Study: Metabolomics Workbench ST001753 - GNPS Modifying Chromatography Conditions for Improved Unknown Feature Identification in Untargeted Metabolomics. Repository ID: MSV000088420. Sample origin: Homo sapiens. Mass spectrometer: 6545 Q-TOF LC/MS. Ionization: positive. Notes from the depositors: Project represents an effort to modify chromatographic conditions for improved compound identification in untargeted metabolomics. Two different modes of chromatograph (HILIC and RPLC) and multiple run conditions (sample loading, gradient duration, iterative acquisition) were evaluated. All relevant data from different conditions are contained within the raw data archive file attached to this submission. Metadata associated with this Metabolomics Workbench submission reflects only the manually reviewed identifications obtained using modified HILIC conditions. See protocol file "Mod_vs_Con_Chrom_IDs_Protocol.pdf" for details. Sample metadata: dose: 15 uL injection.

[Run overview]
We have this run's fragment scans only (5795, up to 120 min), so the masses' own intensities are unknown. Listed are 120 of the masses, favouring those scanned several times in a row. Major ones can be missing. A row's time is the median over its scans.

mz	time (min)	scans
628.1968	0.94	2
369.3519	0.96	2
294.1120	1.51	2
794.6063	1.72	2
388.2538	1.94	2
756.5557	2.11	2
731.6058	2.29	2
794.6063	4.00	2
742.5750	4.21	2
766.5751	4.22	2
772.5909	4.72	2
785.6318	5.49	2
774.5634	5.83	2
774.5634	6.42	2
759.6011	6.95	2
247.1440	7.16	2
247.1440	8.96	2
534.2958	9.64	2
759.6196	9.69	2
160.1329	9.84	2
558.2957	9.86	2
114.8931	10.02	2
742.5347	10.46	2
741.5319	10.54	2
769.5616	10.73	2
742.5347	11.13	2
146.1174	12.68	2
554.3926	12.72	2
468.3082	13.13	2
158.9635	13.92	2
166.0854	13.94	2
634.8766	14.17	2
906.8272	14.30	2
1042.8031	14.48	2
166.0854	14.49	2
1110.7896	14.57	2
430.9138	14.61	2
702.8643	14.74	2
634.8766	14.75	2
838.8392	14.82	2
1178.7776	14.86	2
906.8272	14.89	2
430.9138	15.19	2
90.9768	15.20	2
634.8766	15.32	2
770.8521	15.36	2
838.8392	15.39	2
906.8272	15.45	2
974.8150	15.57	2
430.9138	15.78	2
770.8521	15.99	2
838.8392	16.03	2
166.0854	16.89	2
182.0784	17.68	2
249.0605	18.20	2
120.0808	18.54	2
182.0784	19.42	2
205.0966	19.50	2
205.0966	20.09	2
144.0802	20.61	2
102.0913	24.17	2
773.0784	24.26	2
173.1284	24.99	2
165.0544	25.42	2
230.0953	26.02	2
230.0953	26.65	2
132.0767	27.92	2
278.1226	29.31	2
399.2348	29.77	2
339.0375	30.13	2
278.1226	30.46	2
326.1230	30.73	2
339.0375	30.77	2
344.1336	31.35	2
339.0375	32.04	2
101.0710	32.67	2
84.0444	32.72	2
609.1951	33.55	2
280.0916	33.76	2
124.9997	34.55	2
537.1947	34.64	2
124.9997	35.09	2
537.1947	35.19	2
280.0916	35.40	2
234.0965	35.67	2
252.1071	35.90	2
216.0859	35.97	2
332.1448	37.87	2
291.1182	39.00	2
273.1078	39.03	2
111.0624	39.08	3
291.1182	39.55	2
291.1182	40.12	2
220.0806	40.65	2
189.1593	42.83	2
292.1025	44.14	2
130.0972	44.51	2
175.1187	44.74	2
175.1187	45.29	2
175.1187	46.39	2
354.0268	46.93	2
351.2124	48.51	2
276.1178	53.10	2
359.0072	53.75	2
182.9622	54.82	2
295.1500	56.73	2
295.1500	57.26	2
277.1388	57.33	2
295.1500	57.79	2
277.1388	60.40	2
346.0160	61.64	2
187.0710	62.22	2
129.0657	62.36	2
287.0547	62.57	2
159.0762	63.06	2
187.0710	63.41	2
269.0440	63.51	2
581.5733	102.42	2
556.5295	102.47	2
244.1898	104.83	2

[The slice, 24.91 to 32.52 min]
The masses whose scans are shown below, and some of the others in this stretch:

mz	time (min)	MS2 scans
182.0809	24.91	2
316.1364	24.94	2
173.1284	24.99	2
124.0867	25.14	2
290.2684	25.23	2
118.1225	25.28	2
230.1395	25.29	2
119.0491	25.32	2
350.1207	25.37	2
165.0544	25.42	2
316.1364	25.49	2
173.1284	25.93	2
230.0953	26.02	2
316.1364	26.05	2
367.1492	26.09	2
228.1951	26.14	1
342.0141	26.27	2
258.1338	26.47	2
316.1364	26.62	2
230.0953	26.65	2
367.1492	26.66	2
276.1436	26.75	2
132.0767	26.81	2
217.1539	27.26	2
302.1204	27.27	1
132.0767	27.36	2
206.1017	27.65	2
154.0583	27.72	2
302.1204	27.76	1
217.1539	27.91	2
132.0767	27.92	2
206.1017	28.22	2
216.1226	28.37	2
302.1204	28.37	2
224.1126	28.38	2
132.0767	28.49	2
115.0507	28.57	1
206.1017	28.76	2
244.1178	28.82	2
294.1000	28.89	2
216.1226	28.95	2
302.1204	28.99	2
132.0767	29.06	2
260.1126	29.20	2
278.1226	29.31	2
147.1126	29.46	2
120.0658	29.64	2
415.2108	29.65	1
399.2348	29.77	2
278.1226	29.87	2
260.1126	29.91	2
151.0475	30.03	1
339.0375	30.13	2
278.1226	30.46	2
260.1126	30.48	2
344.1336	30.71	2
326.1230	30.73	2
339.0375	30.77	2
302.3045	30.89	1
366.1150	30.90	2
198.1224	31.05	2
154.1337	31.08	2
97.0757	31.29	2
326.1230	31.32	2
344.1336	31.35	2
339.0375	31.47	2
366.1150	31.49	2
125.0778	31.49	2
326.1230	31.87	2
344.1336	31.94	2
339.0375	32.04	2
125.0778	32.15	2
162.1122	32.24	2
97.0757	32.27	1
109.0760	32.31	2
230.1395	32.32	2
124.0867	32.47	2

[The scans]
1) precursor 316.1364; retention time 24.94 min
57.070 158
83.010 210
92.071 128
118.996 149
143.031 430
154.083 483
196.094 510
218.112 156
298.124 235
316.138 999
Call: Peaks explained: 196.094 C8H15NNaO3+, 154.083 C6H13NNaO2+, 143.031 C4H8NaO4+, 92.071 C3H10NO2+, 83.010 C2H4NaO2+, 57.070 C4H9+. Tentative composition C12H23NNaO7+.

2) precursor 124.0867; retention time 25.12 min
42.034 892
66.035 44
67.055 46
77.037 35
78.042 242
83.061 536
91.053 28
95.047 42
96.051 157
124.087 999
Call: Ion formula C6H10N3+; adduct and structure open. This scan alone may not settle the call.

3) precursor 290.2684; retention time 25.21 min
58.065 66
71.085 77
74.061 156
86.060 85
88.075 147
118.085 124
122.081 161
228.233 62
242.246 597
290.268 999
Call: Tentatively N,N-bis(2-hydroxyethyl)dodecan-1-amine oxide, CCCCCCCCCCCC[N+]([O-])(CCO)CCO or a related isomer (C16H35NO3, [M+H]+). Likely class: Organonitrogen compounds.
Structure candidates for C16H35NO3 [M+H]+, most likely first:
- 30% N,N-bis(2-hydroxyethyl)dodecan-1-amine oxide, CCCCCCCCCCCC[N+]([O-])(CCO)CCO
- 70% none of these

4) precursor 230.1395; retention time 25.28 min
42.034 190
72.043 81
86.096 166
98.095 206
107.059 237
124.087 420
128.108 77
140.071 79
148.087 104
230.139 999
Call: Ion formula C12H16N5+; adduct and structure open. Likely class: Diazines. This scan alone may not settle the call.

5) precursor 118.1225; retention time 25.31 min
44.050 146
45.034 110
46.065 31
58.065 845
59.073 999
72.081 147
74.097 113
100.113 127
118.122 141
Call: Assigned product ions: 72.081 C4H10N+, 58.065 C3H8N+. Likely N,N-Diethylethanolamine, CCN(CC)CCO (C6H15NO, [M+H]+). Likely class: Organonitrogen compounds.
Structure candidates for C6H15NO [M+H]+, most likely first:
- 80% N,N-Diethylethanolamine, CCN(CC)CCO
- 20% none of these

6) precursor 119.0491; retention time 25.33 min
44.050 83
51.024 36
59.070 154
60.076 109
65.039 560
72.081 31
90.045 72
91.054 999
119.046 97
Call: Fragment formulas: 91.054 C7H7+, 65.039 C5H5+. Ion formula C8H7O+; adduct and structure open.

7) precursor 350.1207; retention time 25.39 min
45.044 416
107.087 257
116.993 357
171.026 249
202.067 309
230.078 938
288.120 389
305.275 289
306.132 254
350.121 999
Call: Assigned ions: 306.132 C14H21NNaO5+, 288.120 C14H19NNaO4+, 230.078 C11H13NNaO3+, 171.026 C5H8NaO5+. Likely O=CC(NC(Cc1ccccc1)C(=O)O)C(O)C(O)C(O)CO (C15H21NO7, [M+Na]+). Likely class: Carboxylic acids and derivatives.
Structure candidates for C15H21NO7 [M+Na]+, most likely first:
- 70% O=CC(NC(Cc1ccccc1)C(=O)O)C(O)C(O)C(O)CO
- 30% none of these

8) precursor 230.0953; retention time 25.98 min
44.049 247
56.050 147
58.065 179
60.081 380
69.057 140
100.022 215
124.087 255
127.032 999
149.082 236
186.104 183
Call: Assigned ions: 127.032 C5H7N2S+, 124.087 C6H10N3+, 100.022 C4H6NS+, 60.081 C3H10N+, 58.065 C3H8N+, 44.049 C2H6N+. Ion formula C9H16N3O2S+; adduct and structure open. Likely class: Carboxylic acids and derivatives.

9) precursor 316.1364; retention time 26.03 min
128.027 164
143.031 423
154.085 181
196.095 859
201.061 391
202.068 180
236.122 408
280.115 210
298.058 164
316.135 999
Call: Fragment formulas: 196.095 C8H15NNaO3+, 154.085 C8H12NO2+, 143.031 C4H8NaO4+. Ion C12H23NNaO7+, likely [M+Na]+ of C12H23NO7; structure open. Likely class: Carboxylic acids and derivatives.
Structure candidates for C12H23NO7 [M+Na]+, most likely first:
- 9% CC(C)CC(NC(C=O)C(O)C(O)C(O)CO)C(=O)O
- 8% CCC(C)C(NC(C=O)C(O)C(O)C(O)CO)C(=O)O (in silico)
- 83% none of these

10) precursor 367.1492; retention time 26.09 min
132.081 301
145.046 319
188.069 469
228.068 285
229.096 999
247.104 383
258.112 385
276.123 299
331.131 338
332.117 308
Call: Ion C17H23N2O7+, likely [M+H]+ of C17H22N2O7; structure open. This scan alone may not settle the call.
Structure candidates for C17H22N2O7 [M+H]+, most likely first:
- 26% 1-beta-D-Glucopyranosyl-L-tryptophan, NC(Cc1cn(C2OC(CO)C(O)C(O)C2O)c2ccccc12)C(=O)O
- 74% none of these

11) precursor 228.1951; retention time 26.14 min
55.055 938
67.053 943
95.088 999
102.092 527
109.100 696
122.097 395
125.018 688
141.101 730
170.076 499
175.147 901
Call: Assigned product ions: 175.147 C13H19+, 67.053 C5H7+, 55.055 C4H7+. Ion formula C13H26NO2+; adduct and structure open.

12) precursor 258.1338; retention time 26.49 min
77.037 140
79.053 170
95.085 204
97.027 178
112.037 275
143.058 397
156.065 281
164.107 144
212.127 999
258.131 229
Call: Assigned ions: 212.127 C11H18NO3+, 164.107 C10H14NO+, 156.065 C7H10NO3+, 95.085 C7H11+. Ion C12H20NO5+, likely [M+H]+ of C12H19NO5; structure open.

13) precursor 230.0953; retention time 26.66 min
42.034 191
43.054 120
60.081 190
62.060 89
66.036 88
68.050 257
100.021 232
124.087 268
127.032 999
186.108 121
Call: Peaks explained: 127.032 C5H7N2S+, 68.050 C4H6N+. [M+H]+ of C9H15N3O2S. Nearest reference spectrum Ergothioneine, [nH]1cc(CC(C(=O)[O-])[N+](C)(C)C)[nH]c1=S; the fit is partial, so an isomer is as likely. Belongs to Organic acids and derivatives > Carboxylic acids and derivatives.

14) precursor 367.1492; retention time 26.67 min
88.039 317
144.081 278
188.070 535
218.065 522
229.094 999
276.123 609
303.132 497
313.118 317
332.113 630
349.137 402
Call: Fragments: 332.113 C17H18NO6+, 276.123 C15H18NO4+, 218.065 C8H12NO6+, 188.070 C11H10NO2+. Ion C17H23N2O7+, likely [M+H]+ of C17H22N2O7; structure open.
Structure candidates for C17H22N2O7 [M+H]+, most likely first:
- 35% 1-beta-D-Glucopyranosyl-L-tryptophan, NC(Cc1cn(C2OC(CO)C(O)C(O)C2O)c2ccccc12)C(=O)O
- 16% O=C(O)C1Cc2c([nH]c3ccccc23)C(C(O)C(O)C(O)C(O)CO)N1
- 6% Tryptophan 2-C-mannoside, NC(Cc1c(C2OC(CO)C(O)C(O)C2O)[nH]c2ccccc12)C(=O)O
- 5% NC(Cc1c[nH]c2ccccc12)C(=O)OC1C(O)OC(CO)C(O)C1O
- 38% none of these

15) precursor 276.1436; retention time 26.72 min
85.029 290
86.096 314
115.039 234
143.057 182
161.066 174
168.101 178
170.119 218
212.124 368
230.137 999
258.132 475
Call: Ion formula C12H22NO6+; adduct and structure open.

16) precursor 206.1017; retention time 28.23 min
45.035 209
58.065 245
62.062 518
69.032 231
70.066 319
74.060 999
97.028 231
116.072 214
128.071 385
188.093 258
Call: Fragments: 188.093 C8H14NO4+, 128.071 C6H10NO2+, 97.028 C5H5O2+, 74.060 C3H8NO+, 70.066 C4H8N+, 58.065 C3H8N+. Ion formula C8H16NO5+; adduct and structure open.

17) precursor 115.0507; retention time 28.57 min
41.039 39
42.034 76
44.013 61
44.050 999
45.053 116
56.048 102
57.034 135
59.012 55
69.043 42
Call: Ion C4H7N2O2+, likely [M+H]+ of C4H6N2O2; structure open. This scan alone may not settle the call.
Structure candidates for C4H6N2O2 [M+H]+, most likely first:
- 29% Dioxy-creatinine, CN1CC(O)=NC1=O
- 6% 2,5-Diketopiperazine, OC1=NCC(O)=NC1
- 65% none of these

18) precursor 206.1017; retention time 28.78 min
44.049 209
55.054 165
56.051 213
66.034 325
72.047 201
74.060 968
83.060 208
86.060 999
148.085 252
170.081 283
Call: Fragment formulas: 86.060 C4H8NO+, 74.060 C3H8NO+. Ion formula C8H16NO5+; adduct and structure open.

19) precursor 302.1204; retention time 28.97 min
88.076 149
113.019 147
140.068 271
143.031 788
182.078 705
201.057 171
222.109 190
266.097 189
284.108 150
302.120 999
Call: Fragments: 222.109 C10H17NNaO3+, 182.078 C7H13NNaO3+, 143.031 C4H8NaO4+, 140.068 C5H11NNaO2+, 88.076 C4H10NO+. Ion C11H21NNaO7+, likely [M+Na]+ of C11H21NO7; structure open.
Structure candidates for C11H21NO7 [M+Na]+, most likely first:
- 12% CC(C)C(NC(C=O)C(O)C(O)C(O)CO)C(=O)O
- 5% N-(1-deoxy-fructopyranos-1-yl)-valine betaine, CC(C)C(NCC1(O)OCC(O)C(O)C1O)C(=O)O
- 83% none of these

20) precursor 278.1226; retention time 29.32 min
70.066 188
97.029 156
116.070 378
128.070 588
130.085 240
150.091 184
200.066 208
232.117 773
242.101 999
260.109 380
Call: Fragments: 242.101 C11H16NO5+, 232.117 C10H18NO5+, 128.070 C6H10NO2+, 116.070 C5H10NO2+. Ion C11H20NO7+, likely [M+H]+ of C11H19NO7; structure open. Likely class: Carboxylic acids and derivatives.
Structure candidates for C11H19NO7 [M+H]+, most likely first:
- 38% O=C(CN1CCCC1C(=O)O)C(O)C(O)C(O)CO
- 17% N-(1-Deoxy-1-fructosyl)proline, O=C(O)C1CCCN1CC1(O)OC(CO)C(O)C1O
- 9% O=C(O)C1CCCN1CC1(O)OCC(O)C(O)C1O
- 4% O=C(OC1C(O)C(O)OC(CO)C1O)C1CCCN1
- 3% O=C(OCC1OC(O)C(O)C(O)C1O)C1CCCN1
- 29% none of these

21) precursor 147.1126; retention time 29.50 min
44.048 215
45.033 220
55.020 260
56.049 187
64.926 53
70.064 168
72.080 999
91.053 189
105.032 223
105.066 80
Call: Fragment formulas: 72.080 C4H10N+, 56.049 C3H6N+, 45.033 C2H5O+, 44.048 C2H6N+. Ion formula C6H15N2O2+; adduct and structure open. Likely class: Carboxylic acids and derivatives.

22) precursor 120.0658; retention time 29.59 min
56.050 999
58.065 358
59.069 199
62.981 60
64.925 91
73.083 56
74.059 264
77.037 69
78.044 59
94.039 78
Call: Assigned ions: 58.065 C3H8N+, 56.050 C3H6N+. Ion C4H10NO3+, likely [M+H]+ of C4H9NO3; structure open. Likely class: Carboxylic acids and derivatives.
Structure candidates for C4H9NO3 [M+H]+, most likely first:
- 17% threonine, CC(O)C(N)C(=O)O
- 83% none of these

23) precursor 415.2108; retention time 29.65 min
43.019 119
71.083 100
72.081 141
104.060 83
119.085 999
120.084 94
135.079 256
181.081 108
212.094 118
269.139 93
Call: Assigned product ions: 269.139 C14H21O5+, 119.085 C9H11+. Tentative composition C24H31O6+.
Structure candidates for C24H30O6 [M+H]+, most likely first:
- 16% Dimethyldibenzylidene sorbitol, Cc1ccc(C2OC3COC(c4ccc(C)c(C)c4)OC3C(C(O)CO)O2)cc1C
- 14% CCc1ccc(C2OC3COC(c4ccc(CC)cc4)OC3C(C(O)CO)O2)cc1
- 70% none of these

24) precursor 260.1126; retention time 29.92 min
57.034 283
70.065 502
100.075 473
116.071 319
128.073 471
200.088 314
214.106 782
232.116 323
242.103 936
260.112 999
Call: Ion formula C11H18NO6+; adduct and structure open. Likely class: Carboxylic acids and derivatives.

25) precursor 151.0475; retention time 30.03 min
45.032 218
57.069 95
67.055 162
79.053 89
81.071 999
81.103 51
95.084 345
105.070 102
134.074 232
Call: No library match. No confident formula.

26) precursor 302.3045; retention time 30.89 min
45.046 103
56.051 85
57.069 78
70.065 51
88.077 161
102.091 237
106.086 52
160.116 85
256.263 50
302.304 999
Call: Fragments: 102.091 C5H12NO+, 88.077 C4H10NO+. Ion formula C18H40NO2+; adduct and structure open.

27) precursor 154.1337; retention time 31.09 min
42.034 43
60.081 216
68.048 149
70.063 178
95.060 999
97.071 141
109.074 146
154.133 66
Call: Ion formula C8H16N3+; adduct and structure open. May be an in-source fragment.

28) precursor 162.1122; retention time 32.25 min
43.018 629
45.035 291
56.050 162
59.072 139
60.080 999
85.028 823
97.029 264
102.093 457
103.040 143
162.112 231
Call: Assigned product ions: 85.028 C4H5O2+, 60.080 C3H10N+. Ion formula C7H16NO3+; adduct and structure open. Likely class: Organonitrogen compounds.

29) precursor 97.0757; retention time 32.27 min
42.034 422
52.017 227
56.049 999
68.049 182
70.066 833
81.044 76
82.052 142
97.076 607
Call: Fragments: 81.044 C4H5N2+, 70.066 C4H8N+, 68.049 C4H6N+, 56.049 C3H6N+, 52.017 C3H2N+, 42.034 C2H4N+. Ion formula C5H9N2+; adduct and structure open.

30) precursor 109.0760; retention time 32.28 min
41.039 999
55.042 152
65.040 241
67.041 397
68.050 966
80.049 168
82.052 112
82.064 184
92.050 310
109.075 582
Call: Assigned ions: 92.050 C6H6N+, 82.064 C5H8N+, 80.049 C5H6N+, 68.050 C4H6N+, 41.039 C3H5+. Ion formula C6H9N2+; adduct and structure open.

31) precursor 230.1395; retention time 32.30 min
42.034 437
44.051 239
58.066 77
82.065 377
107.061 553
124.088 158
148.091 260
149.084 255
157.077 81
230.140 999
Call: Ion formula C12H16N5+; adduct and structure open. Likely class: Diazines.

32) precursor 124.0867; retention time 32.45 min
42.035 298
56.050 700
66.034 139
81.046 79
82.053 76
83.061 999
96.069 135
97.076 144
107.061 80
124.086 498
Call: Ion formula C6H10N3+; adduct and structure open. May be an in-source fragment.

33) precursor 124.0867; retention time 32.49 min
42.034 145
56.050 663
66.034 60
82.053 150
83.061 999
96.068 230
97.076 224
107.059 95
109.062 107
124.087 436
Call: Fragment formulas: 107.059 C6H7N2+, 97.076 C5H9N2+, 83.061 C4H7N2+, 66.034 C4H4N+, 56.050 C3H6N+, 42.034 C2H4N+. Ion formula C6H10N3+; adduct and structure open. May be an in-source fragment.

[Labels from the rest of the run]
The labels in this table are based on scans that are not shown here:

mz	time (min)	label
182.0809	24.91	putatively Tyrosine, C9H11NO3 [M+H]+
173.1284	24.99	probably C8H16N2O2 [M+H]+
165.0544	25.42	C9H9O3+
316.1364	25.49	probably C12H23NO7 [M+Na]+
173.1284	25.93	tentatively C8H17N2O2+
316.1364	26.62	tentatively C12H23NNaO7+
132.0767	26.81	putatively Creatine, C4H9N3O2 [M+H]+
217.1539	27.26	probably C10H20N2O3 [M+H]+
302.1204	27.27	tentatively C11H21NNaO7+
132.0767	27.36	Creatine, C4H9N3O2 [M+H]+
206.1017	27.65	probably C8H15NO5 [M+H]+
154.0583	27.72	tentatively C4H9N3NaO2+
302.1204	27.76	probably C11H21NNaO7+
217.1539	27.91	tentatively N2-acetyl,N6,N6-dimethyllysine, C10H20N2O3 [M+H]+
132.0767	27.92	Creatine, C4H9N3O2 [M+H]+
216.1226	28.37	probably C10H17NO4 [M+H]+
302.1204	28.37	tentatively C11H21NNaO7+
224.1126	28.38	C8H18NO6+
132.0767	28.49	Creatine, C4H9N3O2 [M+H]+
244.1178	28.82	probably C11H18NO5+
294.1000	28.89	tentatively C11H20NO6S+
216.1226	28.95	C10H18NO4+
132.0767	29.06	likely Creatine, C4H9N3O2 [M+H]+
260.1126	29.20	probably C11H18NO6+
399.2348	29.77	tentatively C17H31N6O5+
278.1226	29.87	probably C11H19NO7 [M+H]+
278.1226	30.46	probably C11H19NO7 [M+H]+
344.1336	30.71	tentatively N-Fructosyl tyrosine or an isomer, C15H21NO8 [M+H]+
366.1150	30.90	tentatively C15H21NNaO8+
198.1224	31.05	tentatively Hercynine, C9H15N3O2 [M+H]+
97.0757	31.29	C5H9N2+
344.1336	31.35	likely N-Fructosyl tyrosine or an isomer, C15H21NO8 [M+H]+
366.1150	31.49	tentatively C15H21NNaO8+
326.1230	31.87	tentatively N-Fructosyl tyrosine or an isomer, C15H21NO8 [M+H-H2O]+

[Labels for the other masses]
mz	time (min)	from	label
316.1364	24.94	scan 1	tentatively C12H23NNaO7+
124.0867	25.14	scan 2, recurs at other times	probably C6H10N3+ (perhaps background, or a peak's tail)
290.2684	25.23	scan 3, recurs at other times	tentatively N,N-bis(2-hydroxyethyl)dodecan-1-amine oxide or an isomer, C16H35NO3 [M+H]+, usually a lab contaminant (perhaps background, or a peak's tail)
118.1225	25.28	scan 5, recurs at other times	likely N,N-Diethylethanolamine, C6H15NO [M+H]+, usually a lab contaminant (perhaps background, or a peak's tail)
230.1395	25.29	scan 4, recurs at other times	probably C12H16N5+ (perhaps background, or a peak's tail)
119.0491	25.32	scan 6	C8H7O+
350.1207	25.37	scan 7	likely O=CC(NC(Cc1ccccc1)C(=O)O)C(O)C(O)C(O)CO, C15H21NO7 [M+Na]+
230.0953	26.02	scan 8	C9H16N3O2S+
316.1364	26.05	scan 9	probably C12H23NO7 [M+Na]+
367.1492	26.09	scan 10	probably C17H22N2O7 [M+H]+
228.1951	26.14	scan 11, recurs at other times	C13H26NO2+ (perhaps background, or a peak's tail)
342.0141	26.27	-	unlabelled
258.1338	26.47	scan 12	probably C12H19NO5 [M+H]+
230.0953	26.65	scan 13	tentatively Ergothioneine or an isomer, C9H15N3O2S [M+H]+
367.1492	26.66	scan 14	probably C17H22N2O7 [M+H]+
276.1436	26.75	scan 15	C12H22NO6+
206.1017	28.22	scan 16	C8H16NO5+
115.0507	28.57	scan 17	probably C4H6N2O2 [M+H]+
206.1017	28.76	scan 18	C8H16NO5+
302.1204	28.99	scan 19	probably C11H21NO7 [M+Na]+
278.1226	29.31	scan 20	probably C11H19NO7 [M+H]+
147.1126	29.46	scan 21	C6H15N2O2+
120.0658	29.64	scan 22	probably C4H9NO3 [M+H]+
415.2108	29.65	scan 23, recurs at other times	tentatively C24H31O6+ (perhaps background, or a peak's tail)
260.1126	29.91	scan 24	C11H18NO6+
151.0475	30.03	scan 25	unlabelled
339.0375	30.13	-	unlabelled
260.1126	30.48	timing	probably [M+H-H2O]+ of the molecule that gives 278.1226 (C11H19NO7)
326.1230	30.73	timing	probably [M+H-H2O]+ of the molecule that gives 344.1336 (tentatively N-Fructosyl tyrosine or an isomer)
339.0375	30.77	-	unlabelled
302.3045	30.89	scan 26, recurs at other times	C18H40NO2+ (perhaps background, or a peak's tail)
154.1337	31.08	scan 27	probably C8H16N3+
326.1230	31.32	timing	probably [M+H-H2O]+ of the molecule that gives 344.1336 (likely N-Fructosyl tyrosine or an isomer)
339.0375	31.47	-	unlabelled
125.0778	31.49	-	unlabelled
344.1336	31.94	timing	probably [M+H]+ of the molecule that gives 326.1230 (tentatively N-Fructosyl tyrosine or an isomer)
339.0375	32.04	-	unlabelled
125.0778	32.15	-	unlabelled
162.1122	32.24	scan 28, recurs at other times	C7H16NO3+ (perhaps background, or a peak's tail)
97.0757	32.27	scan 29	C5H9N2+
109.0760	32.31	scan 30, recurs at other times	C6H9N2+ (perhaps background, or a peak's tail)
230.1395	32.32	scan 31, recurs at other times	C12H16N5+ (perhaps background, or a peak's tail)
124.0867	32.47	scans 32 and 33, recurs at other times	C6H10N3+ (perhaps background, or a peak's tail)

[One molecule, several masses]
- At 30.46 min, 2 masses probably come from one molecule, C11H19NO7: 278.1226 [M+H]+ and 260.1126 [M+H-H2O]+.
- At 30.71 min, 2 masses probably come from one molecule, tentatively N-Fructosyl tyrosine or an isomer (C15H21NO8): 344.1336 [M+H]+ and 326.1230 [M+H-H2O]+.
- At 31.35 min, 2 masses probably come from one molecule, likely N-Fructosyl tyrosine or an isomer (C15H21NO8): 344.1336 [M+H]+ and 326.1230 [M+H-H2O]+.
- At 31.87 min, 2 masses probably come from one molecule, tentatively N-Fructosyl tyrosine or an isomer (C15H21NO8): 326.1230 [M+H-H2O]+ and 344.1336 [M+H]+.